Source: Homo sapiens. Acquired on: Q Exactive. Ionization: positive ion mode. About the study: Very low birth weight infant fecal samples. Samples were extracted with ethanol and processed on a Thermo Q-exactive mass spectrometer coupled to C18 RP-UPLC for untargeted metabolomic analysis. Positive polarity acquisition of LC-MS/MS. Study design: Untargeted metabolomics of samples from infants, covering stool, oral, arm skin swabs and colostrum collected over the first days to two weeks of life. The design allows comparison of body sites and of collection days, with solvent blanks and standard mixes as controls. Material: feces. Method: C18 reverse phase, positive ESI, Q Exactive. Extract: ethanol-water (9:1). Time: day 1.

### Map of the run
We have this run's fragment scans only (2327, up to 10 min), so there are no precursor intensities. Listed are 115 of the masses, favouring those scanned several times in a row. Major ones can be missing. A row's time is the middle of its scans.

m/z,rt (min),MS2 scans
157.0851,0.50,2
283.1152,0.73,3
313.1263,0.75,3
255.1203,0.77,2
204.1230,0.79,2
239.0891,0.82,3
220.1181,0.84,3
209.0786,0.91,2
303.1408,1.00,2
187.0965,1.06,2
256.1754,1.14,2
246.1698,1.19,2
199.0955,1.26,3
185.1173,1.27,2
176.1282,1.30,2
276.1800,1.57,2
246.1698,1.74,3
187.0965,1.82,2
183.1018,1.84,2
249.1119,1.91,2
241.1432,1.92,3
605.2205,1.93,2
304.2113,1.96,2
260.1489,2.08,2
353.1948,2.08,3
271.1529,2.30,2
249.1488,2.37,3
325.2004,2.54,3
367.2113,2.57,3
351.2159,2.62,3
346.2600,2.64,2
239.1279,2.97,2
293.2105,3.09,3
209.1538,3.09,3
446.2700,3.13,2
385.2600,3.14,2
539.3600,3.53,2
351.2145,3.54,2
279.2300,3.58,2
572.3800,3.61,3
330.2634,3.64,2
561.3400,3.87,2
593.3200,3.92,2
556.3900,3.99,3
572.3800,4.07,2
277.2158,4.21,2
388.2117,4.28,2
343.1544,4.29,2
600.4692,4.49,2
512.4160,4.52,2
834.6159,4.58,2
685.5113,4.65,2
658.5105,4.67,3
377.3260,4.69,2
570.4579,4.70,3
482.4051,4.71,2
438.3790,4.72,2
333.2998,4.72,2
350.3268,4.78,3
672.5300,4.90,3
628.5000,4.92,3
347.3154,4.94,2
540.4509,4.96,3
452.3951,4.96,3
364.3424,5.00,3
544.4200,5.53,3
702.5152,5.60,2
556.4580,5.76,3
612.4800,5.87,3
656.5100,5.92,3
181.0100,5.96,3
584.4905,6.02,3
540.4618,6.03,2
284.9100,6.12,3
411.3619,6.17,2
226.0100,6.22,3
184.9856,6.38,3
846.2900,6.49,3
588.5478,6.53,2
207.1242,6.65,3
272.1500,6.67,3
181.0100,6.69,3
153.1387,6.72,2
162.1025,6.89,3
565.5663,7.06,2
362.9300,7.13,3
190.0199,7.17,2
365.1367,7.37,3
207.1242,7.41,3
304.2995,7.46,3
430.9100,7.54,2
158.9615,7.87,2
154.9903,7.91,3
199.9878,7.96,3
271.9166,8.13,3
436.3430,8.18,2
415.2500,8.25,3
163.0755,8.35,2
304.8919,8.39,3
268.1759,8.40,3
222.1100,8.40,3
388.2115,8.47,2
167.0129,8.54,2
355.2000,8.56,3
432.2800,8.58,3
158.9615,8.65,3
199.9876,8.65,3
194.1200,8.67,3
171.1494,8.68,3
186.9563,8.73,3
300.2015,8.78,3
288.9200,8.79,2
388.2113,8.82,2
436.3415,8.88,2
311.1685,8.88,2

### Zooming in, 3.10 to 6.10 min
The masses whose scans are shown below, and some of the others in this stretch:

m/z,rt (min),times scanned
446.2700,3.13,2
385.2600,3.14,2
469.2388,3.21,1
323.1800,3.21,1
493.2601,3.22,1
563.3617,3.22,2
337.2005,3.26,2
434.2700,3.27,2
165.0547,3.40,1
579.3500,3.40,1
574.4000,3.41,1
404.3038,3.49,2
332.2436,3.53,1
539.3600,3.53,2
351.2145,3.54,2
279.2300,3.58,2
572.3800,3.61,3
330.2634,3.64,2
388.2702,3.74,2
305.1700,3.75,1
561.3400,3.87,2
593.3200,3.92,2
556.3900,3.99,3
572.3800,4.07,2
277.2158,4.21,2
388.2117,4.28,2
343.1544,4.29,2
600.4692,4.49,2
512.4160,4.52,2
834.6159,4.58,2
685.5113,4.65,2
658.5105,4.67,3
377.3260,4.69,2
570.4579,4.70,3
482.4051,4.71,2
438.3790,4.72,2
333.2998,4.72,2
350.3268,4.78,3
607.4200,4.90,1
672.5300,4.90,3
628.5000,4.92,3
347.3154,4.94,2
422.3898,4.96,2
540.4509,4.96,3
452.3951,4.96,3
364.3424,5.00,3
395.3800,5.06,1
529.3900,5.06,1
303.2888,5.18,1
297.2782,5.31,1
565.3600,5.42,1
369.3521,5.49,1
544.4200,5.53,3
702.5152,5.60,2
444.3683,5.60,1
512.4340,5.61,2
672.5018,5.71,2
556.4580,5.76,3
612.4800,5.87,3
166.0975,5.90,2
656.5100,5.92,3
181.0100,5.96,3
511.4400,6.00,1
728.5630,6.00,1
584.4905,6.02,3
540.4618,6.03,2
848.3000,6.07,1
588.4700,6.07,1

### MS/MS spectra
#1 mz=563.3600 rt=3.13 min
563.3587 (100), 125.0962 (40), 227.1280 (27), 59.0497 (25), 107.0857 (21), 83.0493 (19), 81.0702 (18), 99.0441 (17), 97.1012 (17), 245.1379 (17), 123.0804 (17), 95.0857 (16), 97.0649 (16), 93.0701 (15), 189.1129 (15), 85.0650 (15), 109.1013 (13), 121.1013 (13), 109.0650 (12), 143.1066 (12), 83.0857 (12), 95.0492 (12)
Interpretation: Formula candidates: C32H51O8+ 0.26. Small ions: 109.1013 C8H13+, 109.0650 C7H9O+, 107.0857 C8H11+, 97.1012 C7H13+, 97.0649 C6H9O+, 95.0857 C7H11+, 93.0701 C7H9+, 85.0650 C5H9O+, 83.0857 C6H11+, 83.0493 C5H7O+, 81.0702 C6H9+, 59.0497 C3H7O+.

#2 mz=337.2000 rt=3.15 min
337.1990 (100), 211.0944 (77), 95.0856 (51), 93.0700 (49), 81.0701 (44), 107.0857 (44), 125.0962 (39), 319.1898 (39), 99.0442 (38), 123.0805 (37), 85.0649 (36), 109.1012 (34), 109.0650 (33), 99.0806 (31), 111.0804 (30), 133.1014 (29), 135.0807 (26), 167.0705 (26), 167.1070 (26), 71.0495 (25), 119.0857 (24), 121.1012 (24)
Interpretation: Likely formula C19H28O5 ([M+H]+, ion C19H29O5+). This scan alone may not settle the call.
Peak assignments: 71.0495 = C4H7O+ | 81.0701 = C6H9+ | 85.0649 = C5H9O+ | 93.0700 = C7H9+ | 95.0856 = C7H11+ | 99.0442 = C5H7O2+ | 99.0806 = C6H11O+ | 107.0857 = C8H11+ | 109.0650 = C7H9O+ | 109.1012 = C8H13+ | 111.0804 = C7H11O+ | 119.0857 = C9H11+ | 123.0805 = C8H11O+ | 125.0962 = C8H13O+ | 133.1014 = C10H13+ | 135.0807 = C9H11O+ | 167.0705 = C9H11O3+ | 167.1070 = C10H15O2+ | 319.1898 = C19H27O4+ | 337.1990 = C19H29O5+ precursor

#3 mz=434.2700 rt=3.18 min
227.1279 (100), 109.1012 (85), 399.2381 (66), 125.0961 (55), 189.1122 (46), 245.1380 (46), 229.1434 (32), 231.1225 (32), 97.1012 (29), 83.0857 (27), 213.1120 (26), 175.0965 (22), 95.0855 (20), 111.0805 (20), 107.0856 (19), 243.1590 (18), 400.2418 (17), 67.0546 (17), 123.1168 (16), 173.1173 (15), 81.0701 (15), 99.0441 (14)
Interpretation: Small ions: 123.1168 C9H15+, 109.1012 C8H13+, 107.0856 C8H11+, 97.1012 C7H13+, 95.0855 C7H11+, 83.0857 C6H11+, 81.0701 C6H9+, 67.0546 C5H7+.

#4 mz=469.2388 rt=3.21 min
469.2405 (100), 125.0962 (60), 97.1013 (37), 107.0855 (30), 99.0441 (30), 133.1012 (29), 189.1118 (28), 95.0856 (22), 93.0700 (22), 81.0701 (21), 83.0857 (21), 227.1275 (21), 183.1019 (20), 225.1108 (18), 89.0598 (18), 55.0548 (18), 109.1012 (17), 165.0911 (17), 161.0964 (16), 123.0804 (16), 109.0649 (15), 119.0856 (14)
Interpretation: Best ion formula, uncertain: C22H38NaO9+.
Peak assignments: 55.0548 = C4H7+ | 81.0701 = C6H9+ | 83.0857 = C6H11+ | 89.0598 = C4H9O2+ | 93.0700 = C7H9+ | 95.0856 = C7H11+ | 97.1013 = C7H13+ | 99.0441 = C5H7O2+ | 107.0855 = C8H11+ | 109.0649 = C7H9O+ | 109.1012 = C8H13+ | 119.0856 = C9H11+ | 123.0804 = C8H11O+ | 125.0962 = C8H13O+ | 133.1012 = C10H13+ | 161.0964 = C11H13O+ | 165.0911 = C10H13O2+ | 183.1019 = C10H15O3+ | 189.1118 = C9H17O4+ | 225.1108 = C10H18NaO4+ | 227.1275 = C12H19O4+ | 469.2405 = C22H38NaO9+ precursor

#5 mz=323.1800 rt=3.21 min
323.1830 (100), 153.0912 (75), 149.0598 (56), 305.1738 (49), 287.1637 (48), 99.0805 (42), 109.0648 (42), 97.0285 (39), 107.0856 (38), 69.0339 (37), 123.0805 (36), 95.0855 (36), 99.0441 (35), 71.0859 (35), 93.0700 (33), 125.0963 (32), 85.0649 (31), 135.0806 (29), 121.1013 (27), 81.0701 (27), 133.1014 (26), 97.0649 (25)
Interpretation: Small ions: 133.1014 C10H13+, 125.0963 C8H13O+, 107.0856 C8H11+, 95.0855 C7H11+, 93.0700 C7H9+, 85.0649 C5H9O+, 81.0701 C6H9+, 71.0859 C5H11+, 69.0339 C4H5O+.

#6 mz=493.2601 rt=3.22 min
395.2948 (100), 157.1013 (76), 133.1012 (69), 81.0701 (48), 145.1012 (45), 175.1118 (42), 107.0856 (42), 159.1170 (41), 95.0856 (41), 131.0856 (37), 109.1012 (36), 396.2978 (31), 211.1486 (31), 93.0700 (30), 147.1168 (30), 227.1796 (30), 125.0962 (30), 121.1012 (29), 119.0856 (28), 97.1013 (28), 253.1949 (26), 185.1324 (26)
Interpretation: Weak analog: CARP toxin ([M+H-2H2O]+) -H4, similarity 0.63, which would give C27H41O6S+. Formula candidates: C27H41O6S+ 0.22. Small ions: 159.1170 C12H15+, 157.1013 C12H13+, 147.1168 C11H15+, 145.1012 C11H13+, 133.1012 C10H13+, 131.0856 C10H11+, 119.0856 C9H11+, 109.1012 C8H13+, 107.0856 C8H11+, 97.1013 C7H13+, 95.0856 C7H11+, 93.0700 C7H9+, 81.0701 C6H9+.

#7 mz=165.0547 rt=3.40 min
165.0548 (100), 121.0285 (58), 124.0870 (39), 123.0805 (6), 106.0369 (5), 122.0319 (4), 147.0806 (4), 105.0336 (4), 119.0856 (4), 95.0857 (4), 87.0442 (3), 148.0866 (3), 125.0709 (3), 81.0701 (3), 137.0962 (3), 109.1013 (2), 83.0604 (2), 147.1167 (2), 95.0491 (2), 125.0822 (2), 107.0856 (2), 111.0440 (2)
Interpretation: Best ion formula, uncertain: C9H9O3+.
Peak assignments: 81.0701 = C6H9+ | 105.0336 = C7H5O+ | 121.0285 = C7H5O2+ | 165.0548 = C9H9O3+ precursor

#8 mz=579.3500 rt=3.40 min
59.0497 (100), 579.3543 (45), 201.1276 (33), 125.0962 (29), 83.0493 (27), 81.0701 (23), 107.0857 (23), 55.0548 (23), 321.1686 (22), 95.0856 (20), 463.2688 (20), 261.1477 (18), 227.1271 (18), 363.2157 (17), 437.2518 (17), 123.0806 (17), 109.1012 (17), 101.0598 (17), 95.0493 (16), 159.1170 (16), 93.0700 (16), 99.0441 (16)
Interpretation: Formula candidates: C32H51O9+ 0.18. Small ions: 159.1170 C12H15+, 109.1012 C8H13+, 107.0857 C8H11+, 95.0856 C7H11+, 95.0493 C6H7O+, 93.0700 C7H9+, 83.0493 C5H7O+, 81.0701 C6H9+, 59.0497 C3H7O+, 55.0548 C4H7+.

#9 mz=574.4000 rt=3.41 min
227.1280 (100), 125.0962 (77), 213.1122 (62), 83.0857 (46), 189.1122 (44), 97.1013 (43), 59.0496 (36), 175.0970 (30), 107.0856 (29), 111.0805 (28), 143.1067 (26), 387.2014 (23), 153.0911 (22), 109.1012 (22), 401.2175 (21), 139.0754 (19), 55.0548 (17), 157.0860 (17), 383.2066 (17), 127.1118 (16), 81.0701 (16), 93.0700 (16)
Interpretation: Formula candidates: C32H58NNaO4P+ 0.09. Small ions: 109.1012 C8H13+, 107.0856 C8H11+, 97.1013 C7H13+, 93.0700 C7H9+, 83.0857 C6H11+, 81.0701 C6H9+, 59.0496 C3H7O+, 55.0548 C4H7+.

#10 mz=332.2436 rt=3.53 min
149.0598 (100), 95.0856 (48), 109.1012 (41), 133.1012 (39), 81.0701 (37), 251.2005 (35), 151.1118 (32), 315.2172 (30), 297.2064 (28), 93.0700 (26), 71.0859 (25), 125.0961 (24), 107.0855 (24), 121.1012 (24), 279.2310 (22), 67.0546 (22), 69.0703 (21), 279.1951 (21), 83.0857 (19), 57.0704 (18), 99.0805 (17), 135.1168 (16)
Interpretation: Best ion formula, uncertain: C17H34NO5+.
Peak assignments: 57.0704 = C4H9+ | 67.0546 = C5H7+ | 69.0703 = C5H9+ | 71.0859 = C5H11+ | 81.0701 = C6H9+ | 83.0857 = C6H11+ | 93.0700 = C7H9+ | 95.0856 = C7H11+ | 99.0805 = C6H11O+ | 107.0855 = C8H11+ | 109.1012 = C8H13+ | 125.0961 = C8H13O+ | 133.1012 = C10H13+ | 135.1168 = C10H15+ | 149.0598 = C9H9O2+ | 151.1118 = C10H15O+ | 251.2005 = C16H27O2+ | 279.1951 = C17H27O3+ | 297.2064 = C17H29O4+ | 315.2172 = C17H31O5+

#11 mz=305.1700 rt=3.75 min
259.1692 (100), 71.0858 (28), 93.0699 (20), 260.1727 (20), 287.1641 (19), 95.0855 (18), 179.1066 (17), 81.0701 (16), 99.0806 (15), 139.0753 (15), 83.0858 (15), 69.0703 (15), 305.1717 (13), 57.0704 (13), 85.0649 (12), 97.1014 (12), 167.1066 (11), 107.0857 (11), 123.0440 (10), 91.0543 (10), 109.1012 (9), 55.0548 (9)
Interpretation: Small ions: 109.1012 C8H13+, 107.0857 C8H11+, 99.0806 C6H11O+, 97.1014 C7H13+, 95.0855 C7H11+, 93.0699 C7H9+, 91.0543 C7H7+, 85.0649 C5H9O+, 83.0858 C6H11+, 81.0701 C6H9+, 71.0858 C5H11+, 69.0703 C5H9+, 57.0704 C4H9+, 55.0548 C4H7+.

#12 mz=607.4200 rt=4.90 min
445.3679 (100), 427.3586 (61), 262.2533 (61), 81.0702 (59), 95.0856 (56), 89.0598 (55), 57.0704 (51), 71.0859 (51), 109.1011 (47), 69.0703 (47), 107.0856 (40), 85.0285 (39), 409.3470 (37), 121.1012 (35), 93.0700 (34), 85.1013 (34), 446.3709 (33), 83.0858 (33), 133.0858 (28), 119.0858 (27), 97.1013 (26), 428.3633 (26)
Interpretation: Best ion formula, uncertain: C35H59O8+.
Peak assignments: 57.0704 = C4H9+ | 69.0703 = C5H9+ | 71.0859 = C5H11+ | 81.0702 = C6H9+ | 83.0858 = C6H11+ | 85.0285 = C4H5O2+ | 85.1013 = C6H13+ | 93.0700 = C7H9+ | 95.0856 = C7H11+ | 97.1013 = C7H13+ | 107.0856 = C8H11+ | 109.1011 = C8H13+ | 119.0858 = C9H11+ | 409.3470 = C29H45O+ | 427.3586 = C29H47O2+ | 445.3679 = C29H49O3+

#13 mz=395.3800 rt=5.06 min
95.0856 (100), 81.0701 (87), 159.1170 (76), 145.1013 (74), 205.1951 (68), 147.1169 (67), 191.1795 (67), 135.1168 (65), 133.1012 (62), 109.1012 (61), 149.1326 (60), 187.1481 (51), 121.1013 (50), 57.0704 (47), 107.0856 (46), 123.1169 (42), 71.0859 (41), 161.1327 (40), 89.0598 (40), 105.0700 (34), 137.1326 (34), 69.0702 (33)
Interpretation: Small ions: 161.1327 C12H17+, 159.1170 C12H15+, 149.1326 C11H17+, 147.1169 C11H15+, 145.1013 C11H13+, 137.1326 C10H17+, 135.1168 C10H15+, 133.1012 C10H13+, 123.1169 C9H15+, 109.1012 C8H13+, 107.0856 C8H11+, 105.0700 C8H9+, 95.0856 C7H11+, 89.0598 C4H9O2+, 81.0701 C6H9+, 71.0859 C5H11+, 69.0702 C5H9+, 57.0704 C4H9+.

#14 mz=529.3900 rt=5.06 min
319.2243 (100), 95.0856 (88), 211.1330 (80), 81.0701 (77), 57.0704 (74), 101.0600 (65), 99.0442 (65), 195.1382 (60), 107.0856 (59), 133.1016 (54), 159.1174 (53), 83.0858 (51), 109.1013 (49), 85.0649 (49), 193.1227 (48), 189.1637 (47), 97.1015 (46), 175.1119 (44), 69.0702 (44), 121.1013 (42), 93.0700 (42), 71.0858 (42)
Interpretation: Small ions: 159.1174 C12H15+, 133.1016 C10H13+, 109.1013 C8H13+, 107.0856 C8H11+, 101.0600 C5H9O2+, 99.0442 C5H7O2+, 97.1015 C7H13+, 95.0856 C7H11+, 93.0700 C7H9+, 83.0858 C6H11+, 81.0701 C6H9+, 71.0858 C5H11+, 69.0702 C5H9+, 57.0704 C4H9+.

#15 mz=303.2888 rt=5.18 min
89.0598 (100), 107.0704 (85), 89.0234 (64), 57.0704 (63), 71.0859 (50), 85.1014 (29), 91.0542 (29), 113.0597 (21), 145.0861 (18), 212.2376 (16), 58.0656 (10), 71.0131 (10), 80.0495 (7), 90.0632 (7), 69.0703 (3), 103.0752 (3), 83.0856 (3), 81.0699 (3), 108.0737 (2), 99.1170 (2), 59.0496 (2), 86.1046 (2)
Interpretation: Likely formula C18H38O3 ([M+H]+, ion C18H39O3+).
Peak assignments: 57.0704 = C4H9+ | 71.0859 = C5H11+ | 85.1014 = C6H13+ | 107.0704 = C4H11O3+
Ranked candidates for C18H38O3 [M+H]+: 2-(2-tetradecoxyethoxy)ethanol, CCCCCCCCCCCCCCOCCOCCO, p=0.37 | other, p=0.63

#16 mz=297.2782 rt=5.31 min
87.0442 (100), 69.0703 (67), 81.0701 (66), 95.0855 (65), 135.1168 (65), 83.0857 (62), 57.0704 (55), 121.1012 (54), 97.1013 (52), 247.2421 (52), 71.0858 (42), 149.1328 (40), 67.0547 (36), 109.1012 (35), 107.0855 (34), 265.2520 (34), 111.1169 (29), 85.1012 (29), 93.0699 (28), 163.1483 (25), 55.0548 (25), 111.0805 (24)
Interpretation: A weak lead: FA 18:1 methyl ester, C19H36O2, [M+H]+.
Peak assignments: 55.0548 = C4H7+ | 57.0704 = C4H9+ | 67.0547 = C5H7+ | 69.0703 = C5H9+ | 71.0858 = C5H11+ | 81.0701 = C6H9+ | 83.0857 = C6H11+ | 85.1012 = C6H13+ | 87.0442 = C4H7O2+ | 93.0699 = C7H9+ | 95.0855 = C7H11+ | 97.1013 = C7H13+ | 107.0855 = C8H11+ | 109.1012 = C8H13+ | 111.0805 = C7H11O+ | 111.1169 = C8H15+ | 135.1168 = C10H15+ | 149.1328 = C11H17+ | 163.1483 = C12H19+ | 247.2421 = C18H31+ | 265.2520 = C18H33O+

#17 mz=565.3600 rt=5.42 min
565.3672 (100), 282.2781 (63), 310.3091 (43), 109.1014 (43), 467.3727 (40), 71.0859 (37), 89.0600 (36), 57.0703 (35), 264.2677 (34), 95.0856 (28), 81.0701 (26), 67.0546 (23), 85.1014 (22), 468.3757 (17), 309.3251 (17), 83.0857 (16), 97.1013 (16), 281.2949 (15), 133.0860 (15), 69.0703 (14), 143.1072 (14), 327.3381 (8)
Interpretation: Formula candidates: C27H54N2O8P+ 0.14. Small ions: 143.1072 C8H15O2+, 109.1014 C8H13+, 97.1013 C7H13+, 95.0856 C7H11+, 89.0600 C4H9O2+, 85.1014 C6H13+, 83.0857 C6H11+, 81.0701 C6H9+, 71.0859 C5H11+, 69.0703 C5H9+, 67.0546 C5H7+, 57.0703 C4H9+.

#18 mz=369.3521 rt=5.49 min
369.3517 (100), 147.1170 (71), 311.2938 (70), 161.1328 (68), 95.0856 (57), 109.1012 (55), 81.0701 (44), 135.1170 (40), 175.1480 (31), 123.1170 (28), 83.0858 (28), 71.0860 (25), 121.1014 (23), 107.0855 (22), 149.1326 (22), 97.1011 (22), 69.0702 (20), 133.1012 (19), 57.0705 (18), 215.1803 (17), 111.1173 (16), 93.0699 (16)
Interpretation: [M+H-2H2O]+ of C27H48O2; a weak lead is 5-beta-cholestan-3-beta,6-beta-diol, CC(C)CCCC(C)C1CCC2C3CC(O)C4CC(O)CCC4(C)C3CCC12C or something close to it.
Peak assignments: 57.0705 = C4H9+ | 69.0702 = C5H9+ | 71.0860 = C5H11+ | 81.0701 = C6H9+ | 83.0858 = C6H11+ | 93.0699 = C7H9+ | 95.0856 = C7H11+ | 97.1011 = C7H13+ | 107.0855 = C8H11+ | 109.1012 = C8H13+ | 111.1173 = C8H15+ | 123.1170 = C9H15+ | 133.1012 = C10H13+ | 135.1170 = C10H15+ | 147.1170 = C11H15+ | 149.1326 = C11H17+ | 161.1328 = C12H17+ | 175.1480 = C13H19+ | 215.1803 = C16H23+ | 369.3517 = C27H45+ precursor

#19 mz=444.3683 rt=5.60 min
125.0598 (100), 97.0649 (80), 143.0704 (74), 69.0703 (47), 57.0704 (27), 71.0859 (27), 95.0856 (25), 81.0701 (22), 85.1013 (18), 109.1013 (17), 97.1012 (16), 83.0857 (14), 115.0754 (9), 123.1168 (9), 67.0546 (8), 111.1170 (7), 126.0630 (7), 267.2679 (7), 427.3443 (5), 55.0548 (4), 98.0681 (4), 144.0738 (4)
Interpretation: Likely formula C25H46O5 ([M+NH4]+, ion C25H50NO5+). Likely class: Fatty Acyls.
Peak assignments: 55.0548 = C4H7+ | 57.0704 = C4H9+ | 67.0546 = C5H7+ | 69.0703 = C5H9+ | 71.0859 = C5H11+ | 81.0701 = C6H9+ | 83.0857 = C6H11+ | 85.1013 = C6H13+ | 95.0856 = C7H11+ | 97.0649 = C6H9O+ | 97.1012 = C7H13+ | 109.1013 = C8H13+ | 111.1170 = C8H15+ | 115.0754 = C6H11O2+ | 123.1168 = C9H15+ | 125.0598 = C7H9O2+ | 143.0704 = C7H11O3+ | 267.2679 = C18H35O+ | 427.3443 = C25H47O5+

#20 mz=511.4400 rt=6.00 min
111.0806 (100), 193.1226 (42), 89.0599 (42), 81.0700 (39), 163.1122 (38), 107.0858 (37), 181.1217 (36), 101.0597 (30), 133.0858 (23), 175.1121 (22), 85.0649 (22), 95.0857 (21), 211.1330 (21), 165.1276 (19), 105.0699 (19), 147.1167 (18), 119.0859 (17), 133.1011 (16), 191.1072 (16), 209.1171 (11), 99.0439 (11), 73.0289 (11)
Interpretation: Small ions: 165.1276 C11H17O+, 163.1122 C11H15O+, 147.1167 C11H15+, 133.1011 C10H13+, 119.0859 C9H11+, 111.0806 C7H11O+, 107.0858 C8H11+, 105.0699 C8H9+, 95.0857 C7H11+, 89.0599 C4H9O2+, 85.0649 C5H9O+, 81.0700 C6H9+, 73.0289 C3H5O2+.

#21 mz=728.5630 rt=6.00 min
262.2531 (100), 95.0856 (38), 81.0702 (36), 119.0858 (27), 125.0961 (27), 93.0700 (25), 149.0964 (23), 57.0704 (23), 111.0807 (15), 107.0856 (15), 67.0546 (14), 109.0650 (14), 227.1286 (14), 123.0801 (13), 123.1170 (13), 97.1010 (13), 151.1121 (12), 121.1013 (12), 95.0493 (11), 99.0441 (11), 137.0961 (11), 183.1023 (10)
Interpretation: Formula candidates: C41H78NO9+ 0.32; C41H79NO7P+ 0.13. Small ions: 151.1121 C10H15O+, 149.0964 C10H13O+, 123.1170 C9H15+, 119.0858 C9H11+, 111.0807 C7H11O+, 109.0650 C7H9O+, 107.0856 C8H11+, 97.1010 C7H13+, 95.0856 C7H11+, 95.0493 C6H7O+, 93.0700 C7H9+, 81.0702 C6H9+, 67.0546 C5H7+, 57.0704 C4H9+.

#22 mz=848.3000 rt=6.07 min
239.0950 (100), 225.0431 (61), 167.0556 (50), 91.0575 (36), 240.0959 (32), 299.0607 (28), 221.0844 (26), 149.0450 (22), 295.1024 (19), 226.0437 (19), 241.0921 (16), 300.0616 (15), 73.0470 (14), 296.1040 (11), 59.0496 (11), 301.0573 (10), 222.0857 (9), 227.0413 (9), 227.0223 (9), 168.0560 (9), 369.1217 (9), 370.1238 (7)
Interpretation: Reads as siloxane background ion.

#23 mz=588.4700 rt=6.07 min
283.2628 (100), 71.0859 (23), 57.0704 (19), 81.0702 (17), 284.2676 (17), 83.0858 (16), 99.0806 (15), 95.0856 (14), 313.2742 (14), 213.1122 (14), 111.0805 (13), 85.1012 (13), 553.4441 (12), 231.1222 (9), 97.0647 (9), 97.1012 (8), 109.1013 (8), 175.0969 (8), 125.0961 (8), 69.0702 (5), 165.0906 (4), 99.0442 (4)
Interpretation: Small ions: 109.1013 C8H13+, 99.0806 C6H11O+, 97.1012 C7H13+, 95.0856 C7H11+, 85.1012 C6H13+, 83.0858 C6H11+, 81.0702 C6H9+, 71.0859 C5H11+, 57.0704 C4H9+.

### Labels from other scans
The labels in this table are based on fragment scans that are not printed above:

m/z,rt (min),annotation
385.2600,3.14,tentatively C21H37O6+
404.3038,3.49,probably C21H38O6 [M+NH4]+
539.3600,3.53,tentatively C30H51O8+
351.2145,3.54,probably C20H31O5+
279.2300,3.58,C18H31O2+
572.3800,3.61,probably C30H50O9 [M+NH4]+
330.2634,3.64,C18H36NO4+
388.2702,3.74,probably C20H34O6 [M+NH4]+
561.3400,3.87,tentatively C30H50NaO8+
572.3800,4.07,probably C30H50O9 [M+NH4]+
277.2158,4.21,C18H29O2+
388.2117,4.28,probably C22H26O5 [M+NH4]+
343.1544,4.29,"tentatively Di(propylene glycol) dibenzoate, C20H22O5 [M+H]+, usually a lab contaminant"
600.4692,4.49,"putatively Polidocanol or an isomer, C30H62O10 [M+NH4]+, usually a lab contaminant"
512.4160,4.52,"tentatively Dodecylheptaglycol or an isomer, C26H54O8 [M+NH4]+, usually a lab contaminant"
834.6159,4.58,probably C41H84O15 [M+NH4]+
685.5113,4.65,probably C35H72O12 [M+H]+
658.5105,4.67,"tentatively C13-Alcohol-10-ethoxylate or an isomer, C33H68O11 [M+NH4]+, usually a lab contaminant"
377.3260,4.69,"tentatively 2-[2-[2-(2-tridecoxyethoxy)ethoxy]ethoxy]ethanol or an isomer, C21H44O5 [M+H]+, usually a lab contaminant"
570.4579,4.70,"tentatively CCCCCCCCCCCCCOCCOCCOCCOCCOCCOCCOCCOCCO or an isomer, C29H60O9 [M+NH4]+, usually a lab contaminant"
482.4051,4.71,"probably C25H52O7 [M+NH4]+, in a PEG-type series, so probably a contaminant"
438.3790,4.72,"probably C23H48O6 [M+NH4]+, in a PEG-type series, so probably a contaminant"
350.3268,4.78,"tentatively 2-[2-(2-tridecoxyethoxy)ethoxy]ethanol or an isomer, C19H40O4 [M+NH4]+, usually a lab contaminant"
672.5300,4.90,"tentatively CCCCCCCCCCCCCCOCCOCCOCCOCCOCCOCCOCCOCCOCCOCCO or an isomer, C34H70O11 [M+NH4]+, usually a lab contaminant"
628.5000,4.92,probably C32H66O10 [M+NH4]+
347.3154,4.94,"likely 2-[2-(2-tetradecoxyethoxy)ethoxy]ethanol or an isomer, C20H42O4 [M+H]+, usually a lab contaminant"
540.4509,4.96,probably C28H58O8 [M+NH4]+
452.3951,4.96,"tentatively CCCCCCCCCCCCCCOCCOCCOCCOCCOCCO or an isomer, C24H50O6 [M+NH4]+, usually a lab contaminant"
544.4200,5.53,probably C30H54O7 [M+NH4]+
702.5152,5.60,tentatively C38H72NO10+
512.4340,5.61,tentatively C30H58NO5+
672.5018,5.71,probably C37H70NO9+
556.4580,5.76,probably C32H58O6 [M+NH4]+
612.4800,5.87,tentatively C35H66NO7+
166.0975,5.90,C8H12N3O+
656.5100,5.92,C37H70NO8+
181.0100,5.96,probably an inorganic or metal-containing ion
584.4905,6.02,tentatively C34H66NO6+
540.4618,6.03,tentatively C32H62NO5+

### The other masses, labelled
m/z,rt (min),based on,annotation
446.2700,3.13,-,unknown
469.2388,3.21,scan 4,tentatively C22H38NaO9+
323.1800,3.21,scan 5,unknown
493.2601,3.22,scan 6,unknown
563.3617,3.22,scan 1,unknown
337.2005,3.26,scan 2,probably C19H28O5 [M+H]+
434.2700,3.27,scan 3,unknown
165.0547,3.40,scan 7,tentatively C9H9O3+
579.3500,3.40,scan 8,unknown
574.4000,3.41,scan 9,unknown
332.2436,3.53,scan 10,tentatively C17H34NO5+
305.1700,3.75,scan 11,unknown
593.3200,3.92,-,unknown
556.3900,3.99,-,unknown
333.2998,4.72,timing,"probably [M+H]+ of the molecule that gives 350.3268 (tentatively 2-[2-(2-tridecoxyethoxy)ethoxy]ethanol or an isomer), usually a lab contaminant"
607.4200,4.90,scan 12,tentatively C35H59O8+
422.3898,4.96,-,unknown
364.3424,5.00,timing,"probably [M+NH4]+ of the molecule that gives 347.3154 (likely 2-[2-(2-tetradecoxyethoxy)ethoxy]ethanol or an isomer), usually a lab contaminant"
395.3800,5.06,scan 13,unknown
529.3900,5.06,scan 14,unknown
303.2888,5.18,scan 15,probably C18H38O3 [M+H]+
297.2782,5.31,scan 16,"tentatively FA 18:1 methyl ester, C19H36O2 [M+H]+"
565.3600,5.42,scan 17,unknown
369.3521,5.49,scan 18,"tentatively 5-beta-cholestan-3-beta,6-beta-diol or an isomer, C27H48O2 [M+H-2H2O]+"
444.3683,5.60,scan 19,probably C25H46O5 [M+NH4]+
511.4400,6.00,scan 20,unknown
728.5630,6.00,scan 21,unknown
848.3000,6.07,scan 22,probably a siloxane background ion
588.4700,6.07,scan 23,unknown

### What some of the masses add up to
- At 4.78 min, 2 masses probably come from one molecule, tentatively 2-[2-(2-tridecoxyethoxy)ethoxy]ethanol or an isomer (C19H40O4), usually a lab contaminant: 350.3268 [M+NH4]+ and 333.2998 [M+H]+.
- At 4.94 min, 2 masses probably come from one molecule, likely 2-[2-(2-tetradecoxyethoxy)ethoxy]ethanol or an isomer (C20H42O4), usually a lab contaminant: 347.3154 [M+H]+ and 364.3424 [M+NH4]+.